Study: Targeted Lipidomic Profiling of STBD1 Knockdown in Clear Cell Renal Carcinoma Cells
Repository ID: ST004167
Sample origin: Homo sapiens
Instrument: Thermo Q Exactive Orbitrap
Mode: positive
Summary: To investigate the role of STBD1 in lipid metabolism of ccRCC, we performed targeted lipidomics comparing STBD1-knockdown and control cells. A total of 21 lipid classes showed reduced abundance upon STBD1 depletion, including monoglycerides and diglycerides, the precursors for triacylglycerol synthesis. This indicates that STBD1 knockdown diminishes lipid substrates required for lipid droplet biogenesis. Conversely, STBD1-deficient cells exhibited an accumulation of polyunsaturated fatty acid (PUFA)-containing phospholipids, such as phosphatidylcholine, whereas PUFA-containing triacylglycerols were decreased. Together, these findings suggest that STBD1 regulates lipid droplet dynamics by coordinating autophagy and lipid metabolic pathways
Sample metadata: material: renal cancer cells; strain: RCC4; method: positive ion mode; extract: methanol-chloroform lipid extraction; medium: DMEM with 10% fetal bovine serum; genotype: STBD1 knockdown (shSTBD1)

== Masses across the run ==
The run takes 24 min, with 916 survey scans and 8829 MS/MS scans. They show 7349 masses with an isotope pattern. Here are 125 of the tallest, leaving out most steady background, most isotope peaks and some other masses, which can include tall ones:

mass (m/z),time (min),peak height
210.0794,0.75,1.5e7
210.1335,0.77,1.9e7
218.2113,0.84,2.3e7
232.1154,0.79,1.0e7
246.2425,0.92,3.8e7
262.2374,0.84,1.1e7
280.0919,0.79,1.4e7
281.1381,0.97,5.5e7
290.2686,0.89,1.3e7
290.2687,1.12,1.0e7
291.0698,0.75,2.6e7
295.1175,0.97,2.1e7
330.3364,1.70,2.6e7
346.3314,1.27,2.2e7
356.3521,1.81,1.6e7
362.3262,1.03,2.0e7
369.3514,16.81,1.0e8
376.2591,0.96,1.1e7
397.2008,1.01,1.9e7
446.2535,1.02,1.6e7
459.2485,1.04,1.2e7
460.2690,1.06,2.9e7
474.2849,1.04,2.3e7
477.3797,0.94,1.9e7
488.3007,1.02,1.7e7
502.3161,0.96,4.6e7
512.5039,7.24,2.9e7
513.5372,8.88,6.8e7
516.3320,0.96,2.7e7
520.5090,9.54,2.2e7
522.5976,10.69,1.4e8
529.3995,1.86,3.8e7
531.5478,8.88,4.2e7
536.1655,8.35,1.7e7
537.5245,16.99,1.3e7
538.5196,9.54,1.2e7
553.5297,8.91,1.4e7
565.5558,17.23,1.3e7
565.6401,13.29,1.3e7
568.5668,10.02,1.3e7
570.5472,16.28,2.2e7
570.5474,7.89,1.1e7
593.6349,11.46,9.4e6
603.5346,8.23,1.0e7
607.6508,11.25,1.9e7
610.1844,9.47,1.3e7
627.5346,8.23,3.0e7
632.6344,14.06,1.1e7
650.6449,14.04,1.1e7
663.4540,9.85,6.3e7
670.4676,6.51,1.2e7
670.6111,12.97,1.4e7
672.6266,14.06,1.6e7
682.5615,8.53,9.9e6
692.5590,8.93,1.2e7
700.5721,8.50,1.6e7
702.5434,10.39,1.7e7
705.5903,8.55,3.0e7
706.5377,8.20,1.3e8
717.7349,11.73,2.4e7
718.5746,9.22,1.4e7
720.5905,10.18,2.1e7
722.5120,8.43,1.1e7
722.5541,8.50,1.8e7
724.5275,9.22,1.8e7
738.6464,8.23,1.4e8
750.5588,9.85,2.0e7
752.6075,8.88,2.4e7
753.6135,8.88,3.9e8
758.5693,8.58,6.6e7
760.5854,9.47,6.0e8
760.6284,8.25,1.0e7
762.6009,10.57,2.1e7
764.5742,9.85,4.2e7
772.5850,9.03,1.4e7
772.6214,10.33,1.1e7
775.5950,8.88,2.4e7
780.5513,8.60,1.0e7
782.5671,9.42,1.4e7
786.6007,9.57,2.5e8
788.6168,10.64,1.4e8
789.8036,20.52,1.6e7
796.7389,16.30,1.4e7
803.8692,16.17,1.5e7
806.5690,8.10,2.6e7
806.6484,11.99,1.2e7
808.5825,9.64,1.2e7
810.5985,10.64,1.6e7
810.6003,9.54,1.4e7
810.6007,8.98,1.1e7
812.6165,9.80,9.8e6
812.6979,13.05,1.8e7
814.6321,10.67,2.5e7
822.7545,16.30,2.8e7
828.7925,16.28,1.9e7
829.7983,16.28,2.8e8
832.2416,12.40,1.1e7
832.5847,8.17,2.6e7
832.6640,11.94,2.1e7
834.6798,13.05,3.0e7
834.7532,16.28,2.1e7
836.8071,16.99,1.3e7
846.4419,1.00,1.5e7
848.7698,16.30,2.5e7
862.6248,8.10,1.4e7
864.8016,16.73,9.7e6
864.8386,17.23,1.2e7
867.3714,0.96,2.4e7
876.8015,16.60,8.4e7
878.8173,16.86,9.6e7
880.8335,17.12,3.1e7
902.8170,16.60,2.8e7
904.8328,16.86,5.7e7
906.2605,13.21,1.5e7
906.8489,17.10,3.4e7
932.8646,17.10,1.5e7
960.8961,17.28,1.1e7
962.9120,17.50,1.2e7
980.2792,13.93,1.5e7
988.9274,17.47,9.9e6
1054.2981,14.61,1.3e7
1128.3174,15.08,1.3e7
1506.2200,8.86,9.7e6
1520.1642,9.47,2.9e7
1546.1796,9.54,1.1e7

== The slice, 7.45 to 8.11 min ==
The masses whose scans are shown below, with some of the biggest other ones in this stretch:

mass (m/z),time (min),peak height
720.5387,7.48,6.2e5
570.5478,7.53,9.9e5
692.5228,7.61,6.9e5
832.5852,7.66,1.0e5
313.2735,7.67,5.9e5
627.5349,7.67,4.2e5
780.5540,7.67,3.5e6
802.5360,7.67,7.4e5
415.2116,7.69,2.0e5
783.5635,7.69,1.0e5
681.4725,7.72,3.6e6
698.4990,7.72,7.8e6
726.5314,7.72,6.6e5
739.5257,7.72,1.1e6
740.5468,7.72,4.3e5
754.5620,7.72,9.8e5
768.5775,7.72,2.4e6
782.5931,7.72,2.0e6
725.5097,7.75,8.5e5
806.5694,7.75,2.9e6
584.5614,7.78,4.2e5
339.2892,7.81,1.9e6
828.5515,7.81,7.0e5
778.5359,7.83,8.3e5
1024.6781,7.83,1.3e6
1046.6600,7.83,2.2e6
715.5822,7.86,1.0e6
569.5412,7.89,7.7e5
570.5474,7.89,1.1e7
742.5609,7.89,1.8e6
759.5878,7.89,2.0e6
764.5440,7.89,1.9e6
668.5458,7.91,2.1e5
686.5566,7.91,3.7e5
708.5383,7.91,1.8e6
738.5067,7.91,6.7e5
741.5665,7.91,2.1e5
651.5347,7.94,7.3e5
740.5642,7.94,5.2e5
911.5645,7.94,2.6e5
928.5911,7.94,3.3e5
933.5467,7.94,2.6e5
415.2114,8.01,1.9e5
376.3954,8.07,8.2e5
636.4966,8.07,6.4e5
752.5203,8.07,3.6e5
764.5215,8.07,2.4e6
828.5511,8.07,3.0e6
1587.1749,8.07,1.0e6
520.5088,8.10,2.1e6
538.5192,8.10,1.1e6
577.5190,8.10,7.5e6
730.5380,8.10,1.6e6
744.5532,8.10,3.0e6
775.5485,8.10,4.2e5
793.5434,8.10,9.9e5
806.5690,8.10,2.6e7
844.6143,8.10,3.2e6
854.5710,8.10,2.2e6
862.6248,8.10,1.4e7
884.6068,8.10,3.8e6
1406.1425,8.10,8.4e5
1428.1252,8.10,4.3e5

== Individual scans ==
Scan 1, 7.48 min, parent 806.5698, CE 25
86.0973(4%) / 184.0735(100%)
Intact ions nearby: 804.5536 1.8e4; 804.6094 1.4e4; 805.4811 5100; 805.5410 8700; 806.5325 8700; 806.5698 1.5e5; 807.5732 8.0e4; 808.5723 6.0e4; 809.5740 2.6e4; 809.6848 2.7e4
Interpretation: [M+H]+ of PC 38:6, C46H80NO8P.
Peaks:
- 184.0735 C5H15NO4P+

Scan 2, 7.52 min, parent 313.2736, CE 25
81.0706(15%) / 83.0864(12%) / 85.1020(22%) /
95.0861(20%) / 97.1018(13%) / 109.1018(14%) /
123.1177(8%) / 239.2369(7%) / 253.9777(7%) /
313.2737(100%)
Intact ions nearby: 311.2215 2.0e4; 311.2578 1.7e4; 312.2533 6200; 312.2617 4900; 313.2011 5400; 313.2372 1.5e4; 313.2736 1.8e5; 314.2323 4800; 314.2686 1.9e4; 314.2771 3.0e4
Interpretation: Composition C19H37O3+; not identified further. May be an in-source fragment.
Peaks:
- 313.2737 C19H37O3+ (precursor)
- 123.1177 C9H15+
- 109.1018 C8H13+
- 97.1018 C7H13+
- 95.0861 C7H11+
- 85.1020 C6H13+
- 83.0864 C6H11+
- 81.0706 C6H9+

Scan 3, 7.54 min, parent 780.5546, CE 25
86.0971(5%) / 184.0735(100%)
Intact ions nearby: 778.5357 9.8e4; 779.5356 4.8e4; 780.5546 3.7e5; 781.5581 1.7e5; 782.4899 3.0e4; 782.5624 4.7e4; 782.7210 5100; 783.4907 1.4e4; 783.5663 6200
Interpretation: Likely formula C44H78NO8P ([M+H]+, ion C44H79NO8P+).
Peaks:
- 184.0735 C5H15NO4P+
- 86.0971 C5H12N+

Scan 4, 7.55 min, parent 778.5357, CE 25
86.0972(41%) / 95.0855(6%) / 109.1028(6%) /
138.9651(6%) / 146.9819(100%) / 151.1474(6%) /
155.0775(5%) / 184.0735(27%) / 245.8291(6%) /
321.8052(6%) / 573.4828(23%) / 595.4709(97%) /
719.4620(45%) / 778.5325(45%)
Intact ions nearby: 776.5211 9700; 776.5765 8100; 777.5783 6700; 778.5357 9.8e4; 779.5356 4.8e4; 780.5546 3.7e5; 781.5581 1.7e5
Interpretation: Likely formula C42H78NO8P ([M+Na]+, ion C42H78NNaO8P+). Likely class: Glycerophospholipids.
Peaks:
- 778.5325 C42H78NNaO8P+ (precursor)
- 146.9819 C2H5NaO4P+
- 138.9651 C3NaO5+
- 95.0855 C7H11+
- 86.0972 C5H12N+

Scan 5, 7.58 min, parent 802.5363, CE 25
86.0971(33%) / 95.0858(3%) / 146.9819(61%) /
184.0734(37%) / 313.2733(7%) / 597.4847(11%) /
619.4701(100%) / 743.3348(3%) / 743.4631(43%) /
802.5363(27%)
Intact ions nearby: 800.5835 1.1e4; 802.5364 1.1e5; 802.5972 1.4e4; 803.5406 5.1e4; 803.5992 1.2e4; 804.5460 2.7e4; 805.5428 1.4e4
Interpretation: Appears at about the same time as scan 3, and the two masses fit one molecule, C44H78NO8P, as [M+H]+ there and [M+Na]+ here. That would make the ion C44H78NNaO8P+.
Peaks:
- 802.5363 C44H78NNaO8P+ (precursor)
- 619.4701 C32H69NaO7P+
- 146.9819 C2H5NaO4P+
- 86.0971 C5H12N+

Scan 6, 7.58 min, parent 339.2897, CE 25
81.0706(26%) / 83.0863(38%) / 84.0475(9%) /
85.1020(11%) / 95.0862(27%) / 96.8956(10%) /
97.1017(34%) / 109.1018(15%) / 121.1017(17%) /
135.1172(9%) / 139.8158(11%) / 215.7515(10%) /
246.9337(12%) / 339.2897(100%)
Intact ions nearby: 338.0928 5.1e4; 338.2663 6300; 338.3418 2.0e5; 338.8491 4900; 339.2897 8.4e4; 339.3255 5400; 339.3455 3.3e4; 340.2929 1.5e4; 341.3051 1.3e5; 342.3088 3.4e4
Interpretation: Composition C21H39O3+; not identified further. May be an in-source fragment.
Peaks:
- 339.2897 C21H39O3+ (precursor)
- 135.1172 C10H15+
- 121.1017 C9H13+
- 109.1018 C8H13+
- 97.1017 C7H13+
- 95.0862 C7H11+
- 85.1020 C6H13+
- 83.0863 C6H11+
- 81.0706 C6H9+

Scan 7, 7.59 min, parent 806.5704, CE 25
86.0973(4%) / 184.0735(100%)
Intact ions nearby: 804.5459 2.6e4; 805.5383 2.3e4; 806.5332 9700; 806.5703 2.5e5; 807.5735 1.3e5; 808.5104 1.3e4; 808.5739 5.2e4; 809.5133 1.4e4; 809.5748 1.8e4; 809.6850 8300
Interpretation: [M+H]+ of PC 38:6, C46H80NO8P.
Peaks:
- 184.0735 C5H15NO4P+
- 86.0973 C5H12N+

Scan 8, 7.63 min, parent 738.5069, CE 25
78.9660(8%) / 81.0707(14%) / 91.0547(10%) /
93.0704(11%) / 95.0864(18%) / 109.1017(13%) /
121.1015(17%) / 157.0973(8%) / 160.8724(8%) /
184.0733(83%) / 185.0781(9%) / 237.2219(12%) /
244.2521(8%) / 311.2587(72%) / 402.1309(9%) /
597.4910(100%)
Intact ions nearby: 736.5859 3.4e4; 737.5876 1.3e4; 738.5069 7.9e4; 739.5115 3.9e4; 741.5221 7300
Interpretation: Composition C41H73NO8P+; not identified further. Likely class: Glycerophospholipids.
Peaks:
- 597.4910 C39H65O4+
- 311.2587 C19H35O3+
- 237.2219 C16H29O+
- 184.0733 C5H15NO4P+
- 121.1015 C9H13+
- 109.1017 C8H13+
- 95.0864 C7H11+
- 93.0704 C7H9+
- 91.0547 C7H7+
- 81.0707 C6H9+

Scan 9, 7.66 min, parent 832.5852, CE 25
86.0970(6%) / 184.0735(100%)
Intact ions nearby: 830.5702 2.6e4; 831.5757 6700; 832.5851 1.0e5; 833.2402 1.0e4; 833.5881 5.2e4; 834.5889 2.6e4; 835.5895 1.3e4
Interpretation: Fragments are those of a phosphatidylcholine. Mass fits PC 40:7, C48H82NO8P, as [M+H]+.
Peaks:
- 184.0735 C5H15NO4P+
- 86.0970 C5H12N+

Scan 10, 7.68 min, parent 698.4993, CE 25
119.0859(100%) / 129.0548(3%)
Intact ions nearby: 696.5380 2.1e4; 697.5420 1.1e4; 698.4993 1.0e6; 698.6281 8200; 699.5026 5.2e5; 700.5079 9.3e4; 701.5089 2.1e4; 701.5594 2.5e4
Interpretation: Best ion formula, uncertain: C42H68NO7+.
Peaks:
- 119.0859 C9H11+

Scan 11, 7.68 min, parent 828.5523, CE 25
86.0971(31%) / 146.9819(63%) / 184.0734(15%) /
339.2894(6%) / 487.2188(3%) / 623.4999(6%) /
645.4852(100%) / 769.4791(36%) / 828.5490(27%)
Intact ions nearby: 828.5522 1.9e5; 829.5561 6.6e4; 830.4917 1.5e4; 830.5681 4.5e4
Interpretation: This mass peaks at the same time as that of scan 1, and together they fit one molecule, C46H80NO8P, as [M+H]+ there and [M+Na]+ here. The ion is then C46H80NNaO8P+.
Peaks:
- 828.5490 C46H80NNaO8P+ (precursor)
- 645.4852 C34H71NaO7P+
- 339.2894 C19H40NaO3+
- 146.9819 C2H5NaO4P+
- 86.0971 C5H12N+

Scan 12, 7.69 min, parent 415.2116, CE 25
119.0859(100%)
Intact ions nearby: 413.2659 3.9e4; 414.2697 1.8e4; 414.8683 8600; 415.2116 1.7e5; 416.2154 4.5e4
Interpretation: Composition C24H31O6+; not identified further.
Peaks:
- 119.0859 C9H11+

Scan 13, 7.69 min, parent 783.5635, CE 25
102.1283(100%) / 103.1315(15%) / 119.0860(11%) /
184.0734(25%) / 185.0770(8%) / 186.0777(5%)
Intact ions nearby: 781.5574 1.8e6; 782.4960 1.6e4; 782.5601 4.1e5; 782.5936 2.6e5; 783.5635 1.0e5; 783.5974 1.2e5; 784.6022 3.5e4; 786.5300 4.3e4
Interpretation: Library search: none. Formula: undetermined. Low-mass fragments fit 119.0860 C9H11+, 102.1283 C6H16N+. The spectrum may be mixed.

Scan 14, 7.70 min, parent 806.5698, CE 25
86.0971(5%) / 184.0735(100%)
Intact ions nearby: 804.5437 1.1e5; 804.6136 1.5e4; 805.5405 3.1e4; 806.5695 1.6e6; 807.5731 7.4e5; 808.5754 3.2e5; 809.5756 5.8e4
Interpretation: [M+H]+ of PC 38:6, C46H80NO8P.
Peaks:
- 184.0735 C5H15NO4P+
- 86.0971 C5H12N+

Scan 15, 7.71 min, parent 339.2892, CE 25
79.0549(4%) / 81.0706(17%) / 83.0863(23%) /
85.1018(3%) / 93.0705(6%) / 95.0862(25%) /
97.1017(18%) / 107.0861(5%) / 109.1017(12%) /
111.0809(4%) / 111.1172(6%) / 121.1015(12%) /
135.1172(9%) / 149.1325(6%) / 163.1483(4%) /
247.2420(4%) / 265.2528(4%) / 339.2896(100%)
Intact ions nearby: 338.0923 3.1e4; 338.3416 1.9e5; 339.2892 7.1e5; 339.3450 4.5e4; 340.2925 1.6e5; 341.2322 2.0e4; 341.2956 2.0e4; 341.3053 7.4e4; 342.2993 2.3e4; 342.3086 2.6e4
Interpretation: Composition C21H39O3+; not identified further. May be an in-source fragment.
Peaks:
- 339.2896 C21H39O3+ (precursor)
- 163.1483 C12H19+
- 149.1325 C11H17+
- 135.1172 C10H15+
- 121.1015 C9H13+
- 111.1172 C8H15+
- 111.0809 C7H11O+
- 109.1017 C8H13+
- 107.0861 C8H11+
- 97.1017 C7H13+
- 95.0862 C7H11+
- 93.0705 C7H9+
- 85.1018 C6H13+
- 83.0863 C6H11+
- 81.0706 C6H9+
- 79.0549 C6H7+

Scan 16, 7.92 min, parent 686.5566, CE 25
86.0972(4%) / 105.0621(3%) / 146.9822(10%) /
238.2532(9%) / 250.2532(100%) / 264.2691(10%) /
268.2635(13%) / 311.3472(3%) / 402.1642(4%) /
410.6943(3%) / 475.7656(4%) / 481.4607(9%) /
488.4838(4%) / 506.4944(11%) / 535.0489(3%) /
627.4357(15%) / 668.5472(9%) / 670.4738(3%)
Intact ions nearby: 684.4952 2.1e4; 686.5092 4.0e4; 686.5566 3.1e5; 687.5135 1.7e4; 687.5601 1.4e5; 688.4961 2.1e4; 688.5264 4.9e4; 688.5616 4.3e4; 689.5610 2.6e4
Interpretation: Tentatively the lipid HexCer 33:1;O2 (C39H75NO8, [M+H]+). Another ion of the same compound would help confirm this.
Peaks:
- 668.5472 C39H74NO7+
- 506.4944 C33H64NO2+
- 488.4838 C33H62NO+
- 264.2691 C18H34N+
- 250.2532 C17H32N+
- 238.2532 C16H32N+

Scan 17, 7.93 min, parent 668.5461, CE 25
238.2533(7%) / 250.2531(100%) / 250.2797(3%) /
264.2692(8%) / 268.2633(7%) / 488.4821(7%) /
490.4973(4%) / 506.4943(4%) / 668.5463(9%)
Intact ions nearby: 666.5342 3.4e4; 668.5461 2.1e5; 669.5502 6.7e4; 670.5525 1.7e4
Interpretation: Appears at about the same time as scan 16, and together they fit one molecule, C39H75NO8, as [M+H]+ there and [M+H-H2O]+ here. The ion is then C39H74NO7+.

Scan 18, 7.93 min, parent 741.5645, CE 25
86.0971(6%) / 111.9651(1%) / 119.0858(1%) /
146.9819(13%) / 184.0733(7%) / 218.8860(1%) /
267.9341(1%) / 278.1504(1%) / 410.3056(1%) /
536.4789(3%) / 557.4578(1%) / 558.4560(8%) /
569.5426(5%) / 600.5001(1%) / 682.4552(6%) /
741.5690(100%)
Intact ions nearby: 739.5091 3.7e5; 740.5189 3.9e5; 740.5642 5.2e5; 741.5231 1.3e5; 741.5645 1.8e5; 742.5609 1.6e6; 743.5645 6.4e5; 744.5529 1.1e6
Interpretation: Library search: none. Formula: undetermined. Low-mass fragments fit 119.0858 C9H11+, 86.0971 C5H12N+.

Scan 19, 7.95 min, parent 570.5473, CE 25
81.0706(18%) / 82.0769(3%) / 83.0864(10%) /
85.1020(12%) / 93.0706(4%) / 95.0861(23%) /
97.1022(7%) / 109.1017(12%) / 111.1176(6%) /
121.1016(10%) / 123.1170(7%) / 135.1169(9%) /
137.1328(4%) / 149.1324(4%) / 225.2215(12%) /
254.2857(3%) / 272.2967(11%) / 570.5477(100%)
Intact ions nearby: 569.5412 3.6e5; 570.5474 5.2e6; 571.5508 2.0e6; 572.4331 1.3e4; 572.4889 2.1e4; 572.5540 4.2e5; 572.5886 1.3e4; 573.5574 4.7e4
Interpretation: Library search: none. Candidate ion formulas, none certain: C35H72NO4+ 0.36. Low-mass fragments fit 137.1328 C10H17+, 123.1170 C9H15+, 121.1016 C9H13+, 111.1176 C8H15+, 109.1017 C8H13+, 95.0861 C7H11+, 93.0706 C7H9+, 85.1020 C6H13+, 81.0706 C6H9+.

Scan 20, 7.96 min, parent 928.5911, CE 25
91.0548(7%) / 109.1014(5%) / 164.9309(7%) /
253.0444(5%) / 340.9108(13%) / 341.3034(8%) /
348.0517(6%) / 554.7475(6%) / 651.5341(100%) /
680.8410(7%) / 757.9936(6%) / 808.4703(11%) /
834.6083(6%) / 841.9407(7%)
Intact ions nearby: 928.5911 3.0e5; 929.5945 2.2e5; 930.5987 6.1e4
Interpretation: phosphatidylinositol; PI 40:6; C49H83O13P; [M+NH4]+.
Peaks:
- 651.5341 C36H76O7P+
- 348.0517 C19H10NO6+
- 109.1014 C8H13+
- 91.0548 C7H7+

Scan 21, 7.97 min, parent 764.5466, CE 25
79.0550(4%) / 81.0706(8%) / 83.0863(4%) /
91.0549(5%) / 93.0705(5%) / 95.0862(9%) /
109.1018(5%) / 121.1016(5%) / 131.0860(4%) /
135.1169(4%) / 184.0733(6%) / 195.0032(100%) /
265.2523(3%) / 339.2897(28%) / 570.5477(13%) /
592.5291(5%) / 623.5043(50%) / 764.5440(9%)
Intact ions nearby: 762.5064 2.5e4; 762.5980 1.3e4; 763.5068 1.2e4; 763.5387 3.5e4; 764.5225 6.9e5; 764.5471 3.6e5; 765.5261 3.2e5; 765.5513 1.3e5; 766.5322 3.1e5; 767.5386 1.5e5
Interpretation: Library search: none. Formula: undetermined. Low-mass fragments fit 121.1016 C9H13+, 109.1018 C8H13+, 95.0862 C7H11+, 81.0706 C6H9+. The spectrum may be mixed.

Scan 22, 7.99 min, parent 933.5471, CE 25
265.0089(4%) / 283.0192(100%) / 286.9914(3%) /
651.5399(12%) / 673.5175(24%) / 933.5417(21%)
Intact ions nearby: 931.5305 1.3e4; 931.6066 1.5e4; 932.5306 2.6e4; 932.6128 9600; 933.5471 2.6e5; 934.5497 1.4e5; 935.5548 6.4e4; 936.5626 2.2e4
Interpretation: Comes out with scan 20, and the two masses fit one molecule, C49H83O13P, as [M+NH4]+ there and [M+Na]+ here. So this ion is probably C49H83NaO13P+.

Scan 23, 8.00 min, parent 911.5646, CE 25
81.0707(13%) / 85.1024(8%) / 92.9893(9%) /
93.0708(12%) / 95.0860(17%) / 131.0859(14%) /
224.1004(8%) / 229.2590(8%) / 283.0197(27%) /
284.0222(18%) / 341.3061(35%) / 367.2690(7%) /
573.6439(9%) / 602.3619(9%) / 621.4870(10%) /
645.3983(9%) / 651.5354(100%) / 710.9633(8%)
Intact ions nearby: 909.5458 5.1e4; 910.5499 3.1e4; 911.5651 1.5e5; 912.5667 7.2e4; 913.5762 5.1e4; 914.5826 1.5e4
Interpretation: Likely formula C49H83O13P ([M+H]+, ion C49H84O13P+).
Peaks:
- 651.5354 C36H76O7P+
- 621.4870 C34H70O7P+
- 341.3061 C21H41O3+
- 131.0859 C10H11+
- 95.0860 C7H11+
- 93.0708 C7H9+
- 85.1024 C6H13+
- 81.0707 C6H9+

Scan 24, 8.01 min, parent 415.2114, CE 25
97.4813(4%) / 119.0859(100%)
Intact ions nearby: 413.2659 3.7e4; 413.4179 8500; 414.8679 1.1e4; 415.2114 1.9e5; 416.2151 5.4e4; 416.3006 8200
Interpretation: Best ion formula, uncertain: C24H31O6+.
Peaks:
- 119.0859 C9H11+

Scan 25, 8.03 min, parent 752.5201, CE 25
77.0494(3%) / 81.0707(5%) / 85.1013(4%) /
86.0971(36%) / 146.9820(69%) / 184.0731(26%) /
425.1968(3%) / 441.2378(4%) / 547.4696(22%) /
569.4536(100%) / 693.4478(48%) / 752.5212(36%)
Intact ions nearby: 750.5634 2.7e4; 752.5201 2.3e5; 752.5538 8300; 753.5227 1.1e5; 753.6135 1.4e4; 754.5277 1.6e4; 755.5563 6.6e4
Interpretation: Composition C40H76NNaO8P+; not identified further.

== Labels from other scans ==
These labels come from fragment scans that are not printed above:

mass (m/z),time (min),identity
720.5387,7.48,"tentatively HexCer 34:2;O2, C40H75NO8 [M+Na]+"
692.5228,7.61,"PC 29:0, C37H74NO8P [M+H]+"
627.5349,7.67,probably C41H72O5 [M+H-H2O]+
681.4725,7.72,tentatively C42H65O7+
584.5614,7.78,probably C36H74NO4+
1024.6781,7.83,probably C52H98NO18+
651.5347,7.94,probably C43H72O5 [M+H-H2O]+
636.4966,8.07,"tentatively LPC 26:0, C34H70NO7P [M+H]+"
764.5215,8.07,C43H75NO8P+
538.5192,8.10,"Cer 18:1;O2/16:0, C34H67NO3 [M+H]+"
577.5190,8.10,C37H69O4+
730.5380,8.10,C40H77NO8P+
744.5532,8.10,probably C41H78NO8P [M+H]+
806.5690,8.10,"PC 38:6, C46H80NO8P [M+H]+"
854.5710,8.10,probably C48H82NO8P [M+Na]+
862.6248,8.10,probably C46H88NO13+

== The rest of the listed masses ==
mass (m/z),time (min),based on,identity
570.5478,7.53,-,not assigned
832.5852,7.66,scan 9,"PC 40:7, C48H82NO8P [M+H]+"
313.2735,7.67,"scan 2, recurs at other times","C19H37O3+ (perhaps background, or a peak's tail)"
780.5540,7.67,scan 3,probably C44H78NO8P [M+H]+
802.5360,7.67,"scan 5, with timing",probably [M+Na]+ of the molecule that gives 780.5540 (C44H78NO8P)
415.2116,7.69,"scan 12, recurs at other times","C24H31O6+ (perhaps background, or a peak's tail)"
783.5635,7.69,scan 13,not assigned
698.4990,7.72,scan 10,tentatively C42H68NO7+
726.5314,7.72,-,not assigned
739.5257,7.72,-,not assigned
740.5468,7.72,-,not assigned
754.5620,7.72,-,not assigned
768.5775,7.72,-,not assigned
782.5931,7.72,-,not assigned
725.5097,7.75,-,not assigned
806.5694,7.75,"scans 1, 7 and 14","PC 38:6, C46H80NO8P [M+H]+"
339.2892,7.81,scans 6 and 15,C21H39O3+
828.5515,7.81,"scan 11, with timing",probably [M+Na]+ of the molecule that gives 806.5694 (PC 38:6)
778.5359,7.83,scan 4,probably C42H78NO8P [M+Na]+
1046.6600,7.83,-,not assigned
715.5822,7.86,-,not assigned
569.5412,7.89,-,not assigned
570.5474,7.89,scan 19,not assigned
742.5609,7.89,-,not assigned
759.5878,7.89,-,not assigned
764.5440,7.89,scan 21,not assigned
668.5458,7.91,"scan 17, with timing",probably [M+H-H2O]+ of the molecule that gives 686.5566 (tentatively HexCer 33:1;O2)
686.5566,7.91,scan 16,"tentatively HexCer 33:1;O2, C39H75NO8 [M+H]+"
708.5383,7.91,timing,probably [M+Na]+ of the molecule that gives 686.5566 (tentatively HexCer 33:1;O2)
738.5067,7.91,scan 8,C41H73NO8P+
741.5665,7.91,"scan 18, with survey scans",probably an isotope peak of 740.5642
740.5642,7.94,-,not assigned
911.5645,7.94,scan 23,probably C49H83O13P [M+H]+
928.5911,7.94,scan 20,"PI 40:6, C49H83O13P [M+NH4]+"
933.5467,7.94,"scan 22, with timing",probably [M+Na]+ of the molecule that gives 928.5911 (PI 40:6)
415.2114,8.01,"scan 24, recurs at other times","tentatively C24H31O6+ (perhaps background, or a peak's tail)"
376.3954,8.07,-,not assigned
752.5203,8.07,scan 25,probably C40H76NNaO8P+
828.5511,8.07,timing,probably [M+Na]+ of the molecule that gives 806.5690 (PC 38:6)
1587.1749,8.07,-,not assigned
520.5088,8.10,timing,probably [M+H-H2O]+ of the molecule that gives 538.5192 (Cer 18:1;O2/16:0)
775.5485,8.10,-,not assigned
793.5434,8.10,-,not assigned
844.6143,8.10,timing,probably [M+H-H2O]+ of the molecule that gives 862.6248 (C46H87NO13)
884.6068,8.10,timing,probably [M+Na]+ of the molecule that gives 862.6248 (C46H87NO13)
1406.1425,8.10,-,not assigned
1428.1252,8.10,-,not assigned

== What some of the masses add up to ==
- At 7.67 min, 2 masses probably come from one molecule, C44H78NO8P: 780.5540 [M+H]+ and 802.5360 [M+Na]+.
- At 7.75 min, 2 masses probably come from one molecule, PC 38:6 (C46H80NO8P): 806.5694 [M+H]+ and 828.5515 [M+Na]+.
- At 7.91 min, 3 masses probably come from one molecule, tentatively HexCer 33:1;O2 (C39H75NO8): 686.5566 [M+H]+, 708.5383 [M+Na]+ and 668.5458 [M+H-H2O]+.
- At 7.94 min, 2 masses probably come from one molecule, PI 40:6 (C49H83O13P): 928.5911 [M+NH4]+ and 933.5467 [M+Na]+.
- At 8.10 min, 2 masses probably come from one molecule, PC 38:6 (C46H80NO8P): 806.5690 [M+H]+ and 828.5511 [M+Na]+.
- At 8.10 min, 2 masses probably come from one molecule, Cer 18:1;O2/16:0 (C34H67NO3): 538.5192 [M+H]+ and 520.5088 [M+H-H2O]+.
- At 8.10 min, 3 masses probably come from one molecule, C46H87NO13: 862.6248 [M+H]+, 884.6068 [M+Na]+ and 844.6143 [M+H-H2O]+.